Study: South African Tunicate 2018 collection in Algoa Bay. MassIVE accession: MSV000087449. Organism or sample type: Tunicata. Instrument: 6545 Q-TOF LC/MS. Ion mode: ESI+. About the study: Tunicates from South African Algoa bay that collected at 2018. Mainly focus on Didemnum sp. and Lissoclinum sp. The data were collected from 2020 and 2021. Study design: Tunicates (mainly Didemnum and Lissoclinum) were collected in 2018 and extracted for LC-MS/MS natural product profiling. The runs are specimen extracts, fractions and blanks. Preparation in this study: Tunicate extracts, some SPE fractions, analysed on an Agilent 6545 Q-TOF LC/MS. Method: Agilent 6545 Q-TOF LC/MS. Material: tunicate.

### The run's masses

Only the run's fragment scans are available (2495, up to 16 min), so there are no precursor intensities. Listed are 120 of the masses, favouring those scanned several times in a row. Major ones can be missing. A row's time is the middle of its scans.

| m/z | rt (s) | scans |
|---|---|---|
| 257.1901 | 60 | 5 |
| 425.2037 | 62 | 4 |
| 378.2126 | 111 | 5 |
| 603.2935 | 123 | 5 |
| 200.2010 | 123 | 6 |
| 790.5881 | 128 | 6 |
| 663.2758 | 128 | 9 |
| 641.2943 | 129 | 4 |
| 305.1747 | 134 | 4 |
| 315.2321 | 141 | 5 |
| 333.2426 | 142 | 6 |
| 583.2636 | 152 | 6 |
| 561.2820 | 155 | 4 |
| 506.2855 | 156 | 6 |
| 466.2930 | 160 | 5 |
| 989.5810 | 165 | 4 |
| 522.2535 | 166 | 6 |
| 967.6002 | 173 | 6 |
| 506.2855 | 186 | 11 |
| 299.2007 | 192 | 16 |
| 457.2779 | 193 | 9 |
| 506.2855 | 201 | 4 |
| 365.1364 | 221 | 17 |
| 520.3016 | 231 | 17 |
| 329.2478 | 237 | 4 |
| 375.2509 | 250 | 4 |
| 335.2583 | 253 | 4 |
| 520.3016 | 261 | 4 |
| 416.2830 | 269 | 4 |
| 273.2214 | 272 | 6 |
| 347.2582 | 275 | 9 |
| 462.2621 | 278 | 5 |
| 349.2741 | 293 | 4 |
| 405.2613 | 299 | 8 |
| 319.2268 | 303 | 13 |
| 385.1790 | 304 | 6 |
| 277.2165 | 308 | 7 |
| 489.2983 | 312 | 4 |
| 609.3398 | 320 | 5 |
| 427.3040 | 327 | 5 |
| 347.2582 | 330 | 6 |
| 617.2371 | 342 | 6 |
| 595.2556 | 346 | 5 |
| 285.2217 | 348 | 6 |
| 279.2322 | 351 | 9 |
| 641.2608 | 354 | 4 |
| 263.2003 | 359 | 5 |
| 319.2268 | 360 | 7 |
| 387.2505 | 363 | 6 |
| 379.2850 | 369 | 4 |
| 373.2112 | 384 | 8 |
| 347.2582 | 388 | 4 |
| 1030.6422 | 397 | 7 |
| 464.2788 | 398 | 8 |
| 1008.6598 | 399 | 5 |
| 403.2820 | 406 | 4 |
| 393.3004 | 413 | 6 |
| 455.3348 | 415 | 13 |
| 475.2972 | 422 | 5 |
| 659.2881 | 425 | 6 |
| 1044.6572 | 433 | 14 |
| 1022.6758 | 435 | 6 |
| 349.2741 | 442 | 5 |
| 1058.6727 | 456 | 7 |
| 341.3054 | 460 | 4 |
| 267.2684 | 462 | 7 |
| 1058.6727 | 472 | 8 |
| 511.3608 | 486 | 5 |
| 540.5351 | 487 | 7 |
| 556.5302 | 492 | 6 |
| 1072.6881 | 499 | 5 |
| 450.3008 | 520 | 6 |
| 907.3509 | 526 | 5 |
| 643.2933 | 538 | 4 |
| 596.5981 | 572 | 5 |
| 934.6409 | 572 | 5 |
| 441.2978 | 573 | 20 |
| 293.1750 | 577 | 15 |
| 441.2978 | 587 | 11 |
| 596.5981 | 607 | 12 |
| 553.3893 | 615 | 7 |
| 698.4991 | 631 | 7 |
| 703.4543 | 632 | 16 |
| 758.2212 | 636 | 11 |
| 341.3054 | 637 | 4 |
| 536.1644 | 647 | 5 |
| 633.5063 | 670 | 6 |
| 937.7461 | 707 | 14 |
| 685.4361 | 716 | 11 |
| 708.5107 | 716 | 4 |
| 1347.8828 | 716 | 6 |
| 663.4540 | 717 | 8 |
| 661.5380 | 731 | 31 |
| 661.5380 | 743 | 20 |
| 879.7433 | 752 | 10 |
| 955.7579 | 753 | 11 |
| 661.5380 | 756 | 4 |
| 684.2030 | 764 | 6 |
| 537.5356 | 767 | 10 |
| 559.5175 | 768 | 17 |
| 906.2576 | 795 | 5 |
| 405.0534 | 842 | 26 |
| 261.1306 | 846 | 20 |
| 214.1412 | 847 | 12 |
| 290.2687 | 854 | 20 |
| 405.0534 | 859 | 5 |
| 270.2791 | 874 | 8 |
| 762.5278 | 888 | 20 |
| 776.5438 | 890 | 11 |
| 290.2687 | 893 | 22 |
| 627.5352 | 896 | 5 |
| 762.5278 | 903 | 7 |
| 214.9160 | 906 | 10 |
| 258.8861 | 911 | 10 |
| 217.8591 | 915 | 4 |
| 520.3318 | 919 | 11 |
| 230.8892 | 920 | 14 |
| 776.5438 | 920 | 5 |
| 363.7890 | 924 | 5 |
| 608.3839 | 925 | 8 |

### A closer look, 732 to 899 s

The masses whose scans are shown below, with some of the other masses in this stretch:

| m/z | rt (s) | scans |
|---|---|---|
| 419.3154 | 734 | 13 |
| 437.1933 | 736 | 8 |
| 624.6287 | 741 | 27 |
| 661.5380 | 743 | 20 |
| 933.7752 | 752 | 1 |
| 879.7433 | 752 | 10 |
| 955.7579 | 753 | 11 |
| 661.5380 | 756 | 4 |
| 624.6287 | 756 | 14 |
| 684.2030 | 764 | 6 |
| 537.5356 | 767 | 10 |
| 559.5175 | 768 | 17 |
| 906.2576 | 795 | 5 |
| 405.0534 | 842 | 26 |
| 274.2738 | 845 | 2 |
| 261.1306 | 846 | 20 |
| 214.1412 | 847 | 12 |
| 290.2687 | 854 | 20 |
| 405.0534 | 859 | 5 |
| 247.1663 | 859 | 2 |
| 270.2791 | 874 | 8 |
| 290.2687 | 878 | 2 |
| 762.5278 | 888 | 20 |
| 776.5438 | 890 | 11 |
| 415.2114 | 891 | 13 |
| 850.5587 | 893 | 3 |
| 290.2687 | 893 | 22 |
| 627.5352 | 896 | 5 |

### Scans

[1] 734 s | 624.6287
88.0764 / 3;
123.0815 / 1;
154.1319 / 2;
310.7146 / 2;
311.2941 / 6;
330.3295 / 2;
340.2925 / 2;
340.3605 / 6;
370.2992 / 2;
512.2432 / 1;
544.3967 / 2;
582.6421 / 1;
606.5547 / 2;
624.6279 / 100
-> Best ion formula, uncertain: C40H82NO3+.

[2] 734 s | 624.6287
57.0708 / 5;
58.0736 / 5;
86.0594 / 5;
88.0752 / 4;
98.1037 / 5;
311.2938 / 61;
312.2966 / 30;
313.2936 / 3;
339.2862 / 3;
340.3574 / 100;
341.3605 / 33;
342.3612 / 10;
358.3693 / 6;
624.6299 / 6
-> [M+H]+ of C40H81NO3; probably 2-[2-hydroxyethyl(octadecyl)amino]ethyl octadecanoate, CCCCCCCCCCCCCCCCCCN(CCO)CCOC(=O)CCCCCCCCCCCCCCCCC or a near isomer. Class: Fatty Acyls.
Annotated peaks:
  57.0708: C4H9+
  86.0594: C4H8NO+
  311.2938: C20H39O2+
  340.3574: C22H46NO+
  358.3693: C22H48NO2+
  624.6299: C40H82NO3+ (precursor)

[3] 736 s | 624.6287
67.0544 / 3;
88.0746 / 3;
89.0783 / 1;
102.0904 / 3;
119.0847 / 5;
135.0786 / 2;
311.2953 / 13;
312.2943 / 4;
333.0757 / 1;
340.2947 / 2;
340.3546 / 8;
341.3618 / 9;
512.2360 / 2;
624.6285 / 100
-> Composition C40H82NO3+; not identified further. A better scan would help confirm this.

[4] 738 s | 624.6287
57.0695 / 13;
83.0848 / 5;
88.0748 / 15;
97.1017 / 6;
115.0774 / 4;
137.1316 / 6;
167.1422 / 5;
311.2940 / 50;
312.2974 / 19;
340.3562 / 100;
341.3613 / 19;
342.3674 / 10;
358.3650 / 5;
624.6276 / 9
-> [M+H]+ of C40H81NO3; a weak lead is 2-[2-hydroxyethyl(octadecyl)amino]ethyl octadecanoate, CCCCCCCCCCCCCCCCCCN(CCO)CCOC(=O)CCCCCCCCCCCCCCCCC or something close to it.
Annotated peaks:
  57.0695: C4H9+
  83.0848: C6H11+
  88.0748: C4H10NO+
  97.1017: C7H13+
  137.1316: C10H17+
  167.1422: C11H19O+
  311.2940: C20H39O2+
  340.3562: C22H46NO+
  624.6276: C40H82NO3+ (precursor)

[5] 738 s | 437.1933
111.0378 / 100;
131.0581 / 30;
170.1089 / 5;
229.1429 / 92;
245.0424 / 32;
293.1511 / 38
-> Best ion formula, uncertain: C24H30NaO6+.
Annotated peaks:
  229.1429: C12H21O4+
  245.0424: C11H10NaO5+
  293.1511: C18H22NaO2+

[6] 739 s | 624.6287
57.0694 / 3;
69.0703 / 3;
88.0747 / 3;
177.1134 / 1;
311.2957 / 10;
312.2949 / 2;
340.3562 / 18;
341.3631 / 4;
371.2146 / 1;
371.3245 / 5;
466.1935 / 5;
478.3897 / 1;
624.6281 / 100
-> [M+H]+ of C40H81NO3; a weak lead is 2-[2-hydroxyethyl(octadecyl)amino]ethyl octadecanoate, CCCCCCCCCCCCCCCCCCN(CCO)CCOC(=O)CCCCCCCCCCCCCCCCC or something close to it. Class: Fatty Acyls.
Annotated peaks:
  57.0694: C4H9+
  69.0703: C5H9+
  88.0747: C4H10NO+
  311.2957: C20H39O2+
  340.3562: C22H46NO+
  624.6281: C40H82NO3+ (precursor)

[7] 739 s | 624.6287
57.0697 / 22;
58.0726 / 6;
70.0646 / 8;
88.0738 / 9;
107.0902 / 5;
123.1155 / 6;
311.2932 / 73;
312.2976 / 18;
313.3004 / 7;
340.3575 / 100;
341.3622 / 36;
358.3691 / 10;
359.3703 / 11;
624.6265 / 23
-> [M+H]+ of C40H81NO3; a weak lead is 2-[2-hydroxyethyl(octadecyl)amino]ethyl octadecanoate, CCCCCCCCCCCCCCCCCCN(CCO)CCOC(=O)CCCCCCCCCCCCCCCCC or something close to it. Class: Fatty Acyls.
Annotated peaks:
  57.0697: C4H9+
  70.0646: C4H8N+
  311.2932: C20H39O2+
  340.3575: C22H46NO+
  358.3691: C22H48NO2+
  624.6265: C40H82NO3+ (precursor)

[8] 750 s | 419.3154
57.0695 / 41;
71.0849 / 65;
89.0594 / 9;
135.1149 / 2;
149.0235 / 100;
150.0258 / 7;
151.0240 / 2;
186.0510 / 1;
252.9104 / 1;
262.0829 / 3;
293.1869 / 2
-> Level 4: C26H42O4 | [M+H]+.
Annotated peaks:
  57.0695: C4H9+
  71.0849: C5H11+
  149.0235: C8H5O3+

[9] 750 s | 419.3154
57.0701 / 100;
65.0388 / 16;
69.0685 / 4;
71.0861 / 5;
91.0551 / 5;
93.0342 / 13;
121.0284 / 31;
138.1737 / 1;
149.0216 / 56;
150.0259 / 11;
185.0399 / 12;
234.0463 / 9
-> Neutral formula C26H42O4 ([M+H]+); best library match Diisononyl phthalate, SMILES CC(C)CCCCCCOC(=O)c1ccccc1C(=O)OCCCCCCC(C)C. Isomers are not excluded.
Annotated peaks:
  57.0701: C4H9+
  65.0388: C5H5+
  71.0861: C5H11+
  93.0342: C6H5O+
  121.0284: C7H5O2+

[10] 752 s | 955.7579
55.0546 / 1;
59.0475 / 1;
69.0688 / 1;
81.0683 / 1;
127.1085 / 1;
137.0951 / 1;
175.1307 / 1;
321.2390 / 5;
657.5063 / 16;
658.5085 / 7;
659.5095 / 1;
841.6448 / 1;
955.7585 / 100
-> C57H104NaO9+; most likely C57H104O9 as [M+Na]+. No structure assigned.
Annotated peaks:
  321.2390: C18H34NaO3+
  955.7585: C57H104NaO9+ (precursor)

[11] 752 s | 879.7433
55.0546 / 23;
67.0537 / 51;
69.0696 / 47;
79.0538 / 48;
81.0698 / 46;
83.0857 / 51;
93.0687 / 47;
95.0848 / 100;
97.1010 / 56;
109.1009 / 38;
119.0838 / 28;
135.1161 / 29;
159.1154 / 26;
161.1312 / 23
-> C57H99O6+; most likely C57H98O6 as [M+H]+. No structure assigned.
Annotated peaks:
  55.0546: C4H7+
  67.0537: C5H7+
  69.0696: C5H9+
  79.0538: C6H7+
  81.0698: C6H9+
  83.0857: C6H11+
  95.0848: C7H11+
  97.1010: C7H13+
  109.1009: C8H13+
  135.1161: C10H15+

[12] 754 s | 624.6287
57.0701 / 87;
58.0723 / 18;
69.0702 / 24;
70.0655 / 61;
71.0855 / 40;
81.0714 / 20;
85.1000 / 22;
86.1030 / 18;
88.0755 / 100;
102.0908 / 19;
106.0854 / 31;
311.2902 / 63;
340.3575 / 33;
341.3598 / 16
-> Composition C40H82NO3+; not identified further.
Annotated peaks:
  57.0701: C4H9+
  69.0702: C5H9+
  70.0655: C4H8N+
  71.0855: C5H11+
  88.0755: C4H10NO+
  102.0908: C5H12NO+
  106.0854: C4H12NO2+
  340.3575: C22H46NO+
Ranked candidates for C40H81NO3 [M+H]+:
  2-[2-hydroxyethyl(octadecyl)amino]ethyl octadecanoate, CCCCCCCCCCCCCCCCCCN(CCO)CCOC(=O)CCCCCCCCCCCCCCCCC: 0.48
  not listed: 0.52

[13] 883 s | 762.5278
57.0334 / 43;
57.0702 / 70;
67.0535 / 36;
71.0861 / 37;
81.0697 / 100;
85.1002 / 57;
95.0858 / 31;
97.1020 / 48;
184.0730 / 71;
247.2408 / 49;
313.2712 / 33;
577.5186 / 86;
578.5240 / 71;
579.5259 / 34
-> phosphatidylserine; PS 34:1; C40H76NO10P; [M+H]+.
Annotated peaks:
  57.0334: C3H5O+
  57.0702: C4H9+
  67.0535: C5H7+
  71.0861: C5H11+
  81.0697: C6H9+
  85.1002: C6H13+
  95.0858: C7H11+
  97.1020: C7H13+
  247.2408: C18H31+
  577.5186: C37H69O4+
  578.5240: C33H73NO4P+

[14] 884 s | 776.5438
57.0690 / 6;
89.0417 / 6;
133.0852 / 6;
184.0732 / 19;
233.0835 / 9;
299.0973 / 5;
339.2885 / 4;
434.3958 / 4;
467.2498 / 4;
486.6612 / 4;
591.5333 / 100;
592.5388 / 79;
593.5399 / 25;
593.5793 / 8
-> phosphatidylserine; PS 35:1; C41H78NO10P; [M+H]+. Sum composition; the individual chains are not resolved.
Annotated peaks:
  57.0690: C4H9+
  339.2885: C21H39O3+
  591.5333: C38H71O4+

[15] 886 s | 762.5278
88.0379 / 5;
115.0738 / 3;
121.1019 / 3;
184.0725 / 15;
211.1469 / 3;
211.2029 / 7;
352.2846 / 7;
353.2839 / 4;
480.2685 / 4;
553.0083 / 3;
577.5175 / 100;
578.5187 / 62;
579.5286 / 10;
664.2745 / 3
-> Fragments are those of a phosphatidylserine. Mass fits PS 34:1, C40H76NO10P, as [M+H]+.
Annotated peaks:
  352.2846: C21H38NO3+
  577.5175: C37H69O4+

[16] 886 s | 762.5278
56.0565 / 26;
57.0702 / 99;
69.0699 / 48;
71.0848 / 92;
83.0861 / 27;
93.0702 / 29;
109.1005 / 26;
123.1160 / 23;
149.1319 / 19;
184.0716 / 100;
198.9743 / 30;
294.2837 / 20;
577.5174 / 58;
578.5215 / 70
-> Lipid: PS 34:1 (C40H76NO10P, [M+H]+). Sum composition; the individual chains are not resolved.
Annotated peaks:
  57.0702: C4H9+
  69.0699: C5H9+
  71.0848: C5H11+
  83.0861: C6H11+
  93.0702: C7H9+
  109.1005: C8H13+
  123.1160: C9H15+
  149.1319: C11H17+
  577.5174: C37H69O4+

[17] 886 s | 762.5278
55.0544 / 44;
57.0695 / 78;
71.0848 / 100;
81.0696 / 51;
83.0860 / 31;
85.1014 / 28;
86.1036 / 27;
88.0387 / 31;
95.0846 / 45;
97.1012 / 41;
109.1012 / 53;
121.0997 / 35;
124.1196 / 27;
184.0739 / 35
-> C40H77NO10P+; most likely C40H76NO10P as [M+H]+. No structure assigned.
Annotated peaks:
  55.0544: C4H7+
  57.0695: C4H9+
  71.0848: C5H11+
  81.0696: C6H9+
  83.0860: C6H11+
  85.1014: C6H13+
  88.0387: C3H6NO2+
  95.0846: C7H11+
  97.1012: C7H13+
  109.1012: C8H13+
  184.0739: C5H15NO4P+

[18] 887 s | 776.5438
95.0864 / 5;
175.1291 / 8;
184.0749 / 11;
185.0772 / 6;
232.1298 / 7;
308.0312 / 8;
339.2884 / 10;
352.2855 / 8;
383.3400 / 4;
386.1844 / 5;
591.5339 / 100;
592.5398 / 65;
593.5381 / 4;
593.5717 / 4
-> Fragments are those of a phosphatidylserine. Mass fits PS 35:1, C41H78NO10P, as [M+H]+. Sum composition; the individual chains are not resolved.
Annotated peaks:
  95.0864: C7H11+
  339.2884: C21H39O3+
  352.2855: C21H38NO3+
  591.5339: C38H71O4+
  592.5398: C34H75NO4P+

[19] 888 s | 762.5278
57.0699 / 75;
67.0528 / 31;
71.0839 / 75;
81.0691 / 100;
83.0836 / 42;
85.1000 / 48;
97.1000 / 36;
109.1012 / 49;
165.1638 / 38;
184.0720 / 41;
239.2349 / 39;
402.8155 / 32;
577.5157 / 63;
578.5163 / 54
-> PS 34:1, C40H76NO10P, [M+H]+; phosphatidylserine by its class-specific fragments. Sum composition; the individual chains are not resolved.
Annotated peaks:
  57.0699: C4H9+
  81.0691: C6H9+
  109.1012: C8H13+
  165.1638: C12H21+
  577.5157: C37H69O4+
  578.5163: C36H68NO4+

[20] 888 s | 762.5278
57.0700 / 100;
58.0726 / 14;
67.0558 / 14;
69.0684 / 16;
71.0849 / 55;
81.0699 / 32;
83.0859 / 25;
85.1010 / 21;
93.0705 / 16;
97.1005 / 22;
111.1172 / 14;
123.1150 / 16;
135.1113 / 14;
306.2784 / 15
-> Best ion formula, uncertain: C40H77NO10P+.
Annotated peaks:
  57.0700: C4H9+
  71.0849: C5H11+
  81.0699: C6H9+
  83.0859: C6H11+
  85.1010: C6H13+
  93.0705: C7H9+
  97.1005: C7H13+
  111.1172: C8H15+
  306.2784: C20H36NO+

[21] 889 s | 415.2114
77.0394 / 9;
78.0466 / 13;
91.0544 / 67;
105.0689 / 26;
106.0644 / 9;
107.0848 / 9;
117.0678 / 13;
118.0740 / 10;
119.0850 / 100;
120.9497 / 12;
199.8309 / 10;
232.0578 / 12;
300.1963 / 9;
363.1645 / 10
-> Best ion formula, uncertain: C24H31O6+.
Annotated peaks:
  77.0394: C6H5+
  78.0466: C6H6+•
  91.0544: C7H7+
  105.0689: C8H9+
  107.0848: C8H11+
  119.0850: C9H11+

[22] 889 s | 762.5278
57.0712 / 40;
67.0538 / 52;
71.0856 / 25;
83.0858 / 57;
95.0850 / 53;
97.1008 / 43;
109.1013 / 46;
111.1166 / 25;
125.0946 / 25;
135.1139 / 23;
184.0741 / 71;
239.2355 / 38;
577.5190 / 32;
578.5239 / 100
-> Fragments are those of a phosphatidylserine. Mass fits PS 34:1, C40H76NO10P, as [M+H]+.
Annotated peaks:
  67.0538: C5H7+
  71.0856: C5H11+
  83.0858: C6H11+
  95.0850: C7H11+
  97.1008: C7H13+
  109.1013: C8H13+
  111.1166: C8H15+
  239.2355: C16H31O+
  577.5190: C37H69O4+
  578.5239: C33H73NO4P+

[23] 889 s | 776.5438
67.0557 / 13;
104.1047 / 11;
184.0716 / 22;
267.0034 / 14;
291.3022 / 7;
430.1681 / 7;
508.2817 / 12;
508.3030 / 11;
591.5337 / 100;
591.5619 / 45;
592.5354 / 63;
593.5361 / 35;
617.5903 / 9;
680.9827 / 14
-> phosphatidylserine; PS 35:1; C41H78NO10P; [M+H]+.
Annotated peaks:
  508.3030: C24H47NO8P+
  591.5337: C38H71O4+

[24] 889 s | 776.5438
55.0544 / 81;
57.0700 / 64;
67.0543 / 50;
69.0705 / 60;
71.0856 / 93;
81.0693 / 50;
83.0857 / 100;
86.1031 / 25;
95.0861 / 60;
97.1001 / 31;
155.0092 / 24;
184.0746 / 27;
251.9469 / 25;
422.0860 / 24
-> Likely the lipid PS 35:1 (C41H78NO10P, [M+H]+).
Annotated peaks:
  55.0544: C4H7+
  57.0700: C4H9+
  67.0543: C5H7+
  69.0705: C5H9+
  71.0856: C5H11+
  81.0693: C6H9+
  83.0857: C6H11+
  95.0861: C7H11+
  97.1001: C7H13+
  184.0746: C12H10NO+

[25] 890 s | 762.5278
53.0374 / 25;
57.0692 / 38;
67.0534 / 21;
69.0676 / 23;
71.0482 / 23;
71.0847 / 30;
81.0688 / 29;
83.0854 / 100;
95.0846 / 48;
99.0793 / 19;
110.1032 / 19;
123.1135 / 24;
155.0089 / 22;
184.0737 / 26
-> Composition C40H77NO10P+; not identified further.
Annotated peaks:
  57.0692: C4H9+
  67.0534: C5H7+
  71.0482: C4H7O+
  71.0847: C5H11+
  83.0854: C6H11+
  95.0846: C7H11+
  184.0737: C5H15NO4P+

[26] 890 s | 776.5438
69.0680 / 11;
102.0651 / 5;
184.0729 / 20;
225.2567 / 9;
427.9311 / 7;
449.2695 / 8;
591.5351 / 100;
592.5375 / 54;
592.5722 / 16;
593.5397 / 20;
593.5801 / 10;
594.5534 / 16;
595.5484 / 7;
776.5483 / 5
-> phosphatidylserine; PS 35:1; C41H78NO10P; [M+H]+.
Annotated peaks:
  225.2567: C16H33+
  591.5351: C38H71O4+
  776.5483: C41H79NO10P+ (precursor)

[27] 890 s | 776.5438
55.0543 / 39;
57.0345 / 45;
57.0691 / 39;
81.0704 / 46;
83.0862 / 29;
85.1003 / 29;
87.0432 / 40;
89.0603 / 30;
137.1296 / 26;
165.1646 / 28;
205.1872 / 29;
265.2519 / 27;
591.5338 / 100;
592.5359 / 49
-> Level 3: PS 35:1 | C41H78NO10P | [M+H]+.
Annotated peaks:
  55.0543: C4H7+
  57.0691: C4H9+
  81.0704: C6H9+
  83.0862: C6H11+
  85.1003: C6H13+
  87.0432: C4H7O2+
  165.1646: C12H21+
  265.2519: C18H33O+
  591.5338: C38H71O4+

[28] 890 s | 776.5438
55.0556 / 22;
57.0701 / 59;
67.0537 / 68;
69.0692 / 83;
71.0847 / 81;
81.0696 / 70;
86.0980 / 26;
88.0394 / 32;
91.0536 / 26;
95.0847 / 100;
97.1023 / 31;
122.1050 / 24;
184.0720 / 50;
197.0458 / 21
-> Likely the lipid PS 35:1 (C41H78NO10P, [M+H]+).
Annotated peaks:
  57.0701: C4H9+
  67.0537: C5H7+
  69.0692: C5H9+
  71.0847: C5H11+
  81.0696: C6H9+
  88.0394: C3H6NO2+
  91.0536: C7H7+
  95.0847: C7H11+

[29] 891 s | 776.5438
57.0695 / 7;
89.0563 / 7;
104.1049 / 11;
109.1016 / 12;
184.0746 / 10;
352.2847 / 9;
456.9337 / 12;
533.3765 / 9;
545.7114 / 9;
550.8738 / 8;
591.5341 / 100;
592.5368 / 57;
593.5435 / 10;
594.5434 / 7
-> Lipid: PS 35:1 (C41H78NO10P, [M+H]+).
Annotated peaks:
  57.0695: C4H9+
  109.1016: C8H13+
  352.2847: C21H38NO3+
  591.5341: C38H71O4+
  594.5434: C37H72NO4+

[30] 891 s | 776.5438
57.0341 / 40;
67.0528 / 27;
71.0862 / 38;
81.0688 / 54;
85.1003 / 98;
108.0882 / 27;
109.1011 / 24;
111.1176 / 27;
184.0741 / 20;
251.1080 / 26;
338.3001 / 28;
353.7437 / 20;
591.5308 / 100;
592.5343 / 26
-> phosphatidylserine; PS 35:1; C41H78NO10P; [M+H]+. Sum composition; the individual chains are not resolved.
Annotated peaks:
  57.0341: C3H5O+
  71.0862: C5H11+
  85.1003: C6H13+
  109.1011: C8H13+
  111.1176: C8H15+

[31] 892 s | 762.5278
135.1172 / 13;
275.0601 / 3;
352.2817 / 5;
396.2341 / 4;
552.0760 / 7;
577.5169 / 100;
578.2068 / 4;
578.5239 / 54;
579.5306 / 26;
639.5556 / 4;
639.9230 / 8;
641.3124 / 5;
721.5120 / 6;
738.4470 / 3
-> Lipid: PS 34:1 (C40H76NO10P, [M+H]+). Only the total of carbons and double bonds is known.
Annotated peaks:
  135.1172: C10H15+
  577.5169: C37H69O4+
  578.5239: C33H73NO4P+

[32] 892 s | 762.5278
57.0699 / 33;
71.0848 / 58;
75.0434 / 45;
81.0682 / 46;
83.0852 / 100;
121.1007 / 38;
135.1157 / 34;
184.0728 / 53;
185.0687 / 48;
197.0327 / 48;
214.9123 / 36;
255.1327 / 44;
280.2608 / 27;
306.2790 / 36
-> Likely the lipid PS 34:1 (C40H76NO10P, [M+H]+).
Annotated peaks:
  57.0699: C4H9+
  71.0848: C5H11+
  75.0434: C3H7O2+
  83.0852: C6H11+
  121.1007: C9H13+
  184.0728: C5H15NO4P+
  185.0687: C8H11NO4+•
  197.0327: C8H7NO5+•
  306.2790: C20H36NO+

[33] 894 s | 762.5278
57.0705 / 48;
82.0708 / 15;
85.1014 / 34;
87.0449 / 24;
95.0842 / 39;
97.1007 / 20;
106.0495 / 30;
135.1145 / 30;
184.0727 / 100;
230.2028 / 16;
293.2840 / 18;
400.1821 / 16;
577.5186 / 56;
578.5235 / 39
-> Fragments are those of a phosphatidylserine. Mass fits PS 34:1, C40H76NO10P, as [M+H]+.
Annotated peaks:
  57.0705: C4H9+
  85.1014: C6H13+
  87.0449: C4H7O2+
  97.1007: C7H13+
  106.0495: C3H8NO3+
  293.2840: C20H37O+
  577.5186: C37H69O4+
  578.5235: C33H73NO4P+

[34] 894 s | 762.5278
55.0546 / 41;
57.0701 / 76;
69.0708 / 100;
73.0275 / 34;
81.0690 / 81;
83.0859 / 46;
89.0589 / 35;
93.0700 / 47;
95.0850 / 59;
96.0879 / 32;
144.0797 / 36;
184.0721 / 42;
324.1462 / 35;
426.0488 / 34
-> Composition C40H77NO10P+; not identified further.
Annotated peaks:
  55.0546: C4H7+
  57.0701: C4H9+
  69.0708: C5H9+
  73.0275: C3H5O2+
  81.0690: C6H9+
  83.0859: C6H11+
  93.0700: C7H9+
  95.0850: C7H11+

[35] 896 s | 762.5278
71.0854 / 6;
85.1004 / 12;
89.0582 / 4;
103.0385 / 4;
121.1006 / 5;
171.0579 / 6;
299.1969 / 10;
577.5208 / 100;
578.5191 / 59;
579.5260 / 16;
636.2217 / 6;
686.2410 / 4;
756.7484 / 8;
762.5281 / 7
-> phosphatidylserine; PS 34:1; C40H76NO10P; [M+H]+.
Annotated peaks:
  71.0854: C5H11+
  85.1004: C6H13+
  103.0385: C4H7O3+
  121.1006: C9H13+
  299.1969: C13H32O5P+
  577.5208: C37H69O4+
  762.5281: C40H77NO10P+ (precursor)

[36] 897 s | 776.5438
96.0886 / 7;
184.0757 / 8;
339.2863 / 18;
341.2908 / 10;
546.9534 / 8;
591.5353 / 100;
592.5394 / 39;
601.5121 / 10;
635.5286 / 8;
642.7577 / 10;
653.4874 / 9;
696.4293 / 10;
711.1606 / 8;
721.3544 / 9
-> Composition C41H79NO10P+; not identified further.
Annotated peaks:
  184.0757: C12H10NO+
  591.5353: C38H71O4+
  653.4874: C38H70O6P+

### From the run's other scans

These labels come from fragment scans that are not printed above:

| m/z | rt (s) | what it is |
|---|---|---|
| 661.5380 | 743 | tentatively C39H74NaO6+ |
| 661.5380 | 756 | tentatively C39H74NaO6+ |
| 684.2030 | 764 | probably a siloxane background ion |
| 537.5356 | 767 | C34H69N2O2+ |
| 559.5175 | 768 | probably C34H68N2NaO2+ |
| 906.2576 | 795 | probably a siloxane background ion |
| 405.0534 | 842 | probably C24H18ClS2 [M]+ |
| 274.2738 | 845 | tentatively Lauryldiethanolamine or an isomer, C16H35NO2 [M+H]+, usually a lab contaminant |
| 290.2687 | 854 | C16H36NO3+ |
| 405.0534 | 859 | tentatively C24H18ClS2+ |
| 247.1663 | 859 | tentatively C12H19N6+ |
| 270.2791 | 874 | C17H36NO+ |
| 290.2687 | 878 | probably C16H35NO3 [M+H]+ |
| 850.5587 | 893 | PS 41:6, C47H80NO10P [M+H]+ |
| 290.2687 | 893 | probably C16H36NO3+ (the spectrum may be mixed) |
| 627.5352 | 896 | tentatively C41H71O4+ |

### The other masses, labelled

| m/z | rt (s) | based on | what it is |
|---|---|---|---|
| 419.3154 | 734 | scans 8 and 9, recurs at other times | putatively Diisononyl phthalate or an isomer, C26H42O4 [M+H]+, usually a lab contaminant (perhaps background, or a peak's tail) |
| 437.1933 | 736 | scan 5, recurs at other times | tentatively C24H30NaO6+ (perhaps background, or a peak's tail) |
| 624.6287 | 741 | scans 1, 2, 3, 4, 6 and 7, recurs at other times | likely 2-[2-hydroxyethyl(octadecyl)amino]ethyl octadecanoate or an isomer, C40H81NO3 [M+H]+, usually a lab contaminant (perhaps background, or a peak's tail) |
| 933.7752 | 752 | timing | probably [M+H]+ of the molecule that gives 955.7579 (C57H104O9) |
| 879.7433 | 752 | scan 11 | probably C57H98O6 [M+H]+ |
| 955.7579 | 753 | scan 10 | probably C57H104O9 [M+Na]+ |
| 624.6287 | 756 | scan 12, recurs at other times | C40H82NO3+ (perhaps background, or a peak's tail) |
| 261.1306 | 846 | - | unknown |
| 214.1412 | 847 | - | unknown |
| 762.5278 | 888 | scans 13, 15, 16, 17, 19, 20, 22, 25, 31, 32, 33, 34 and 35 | PS 34:1, C40H76NO10P [M+H]+ |
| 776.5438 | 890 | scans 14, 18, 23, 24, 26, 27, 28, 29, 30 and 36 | PS 35:1, C41H78NO10P [M+H]+ |
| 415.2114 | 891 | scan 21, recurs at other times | tentatively C24H31O6+ (perhaps background, or a peak's tail) |

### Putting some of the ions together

- At 753 s, 2 masses probably come from one molecule, C57H104O9: 955.7579 [M+Na]+ and 933.7752 [M+H]+.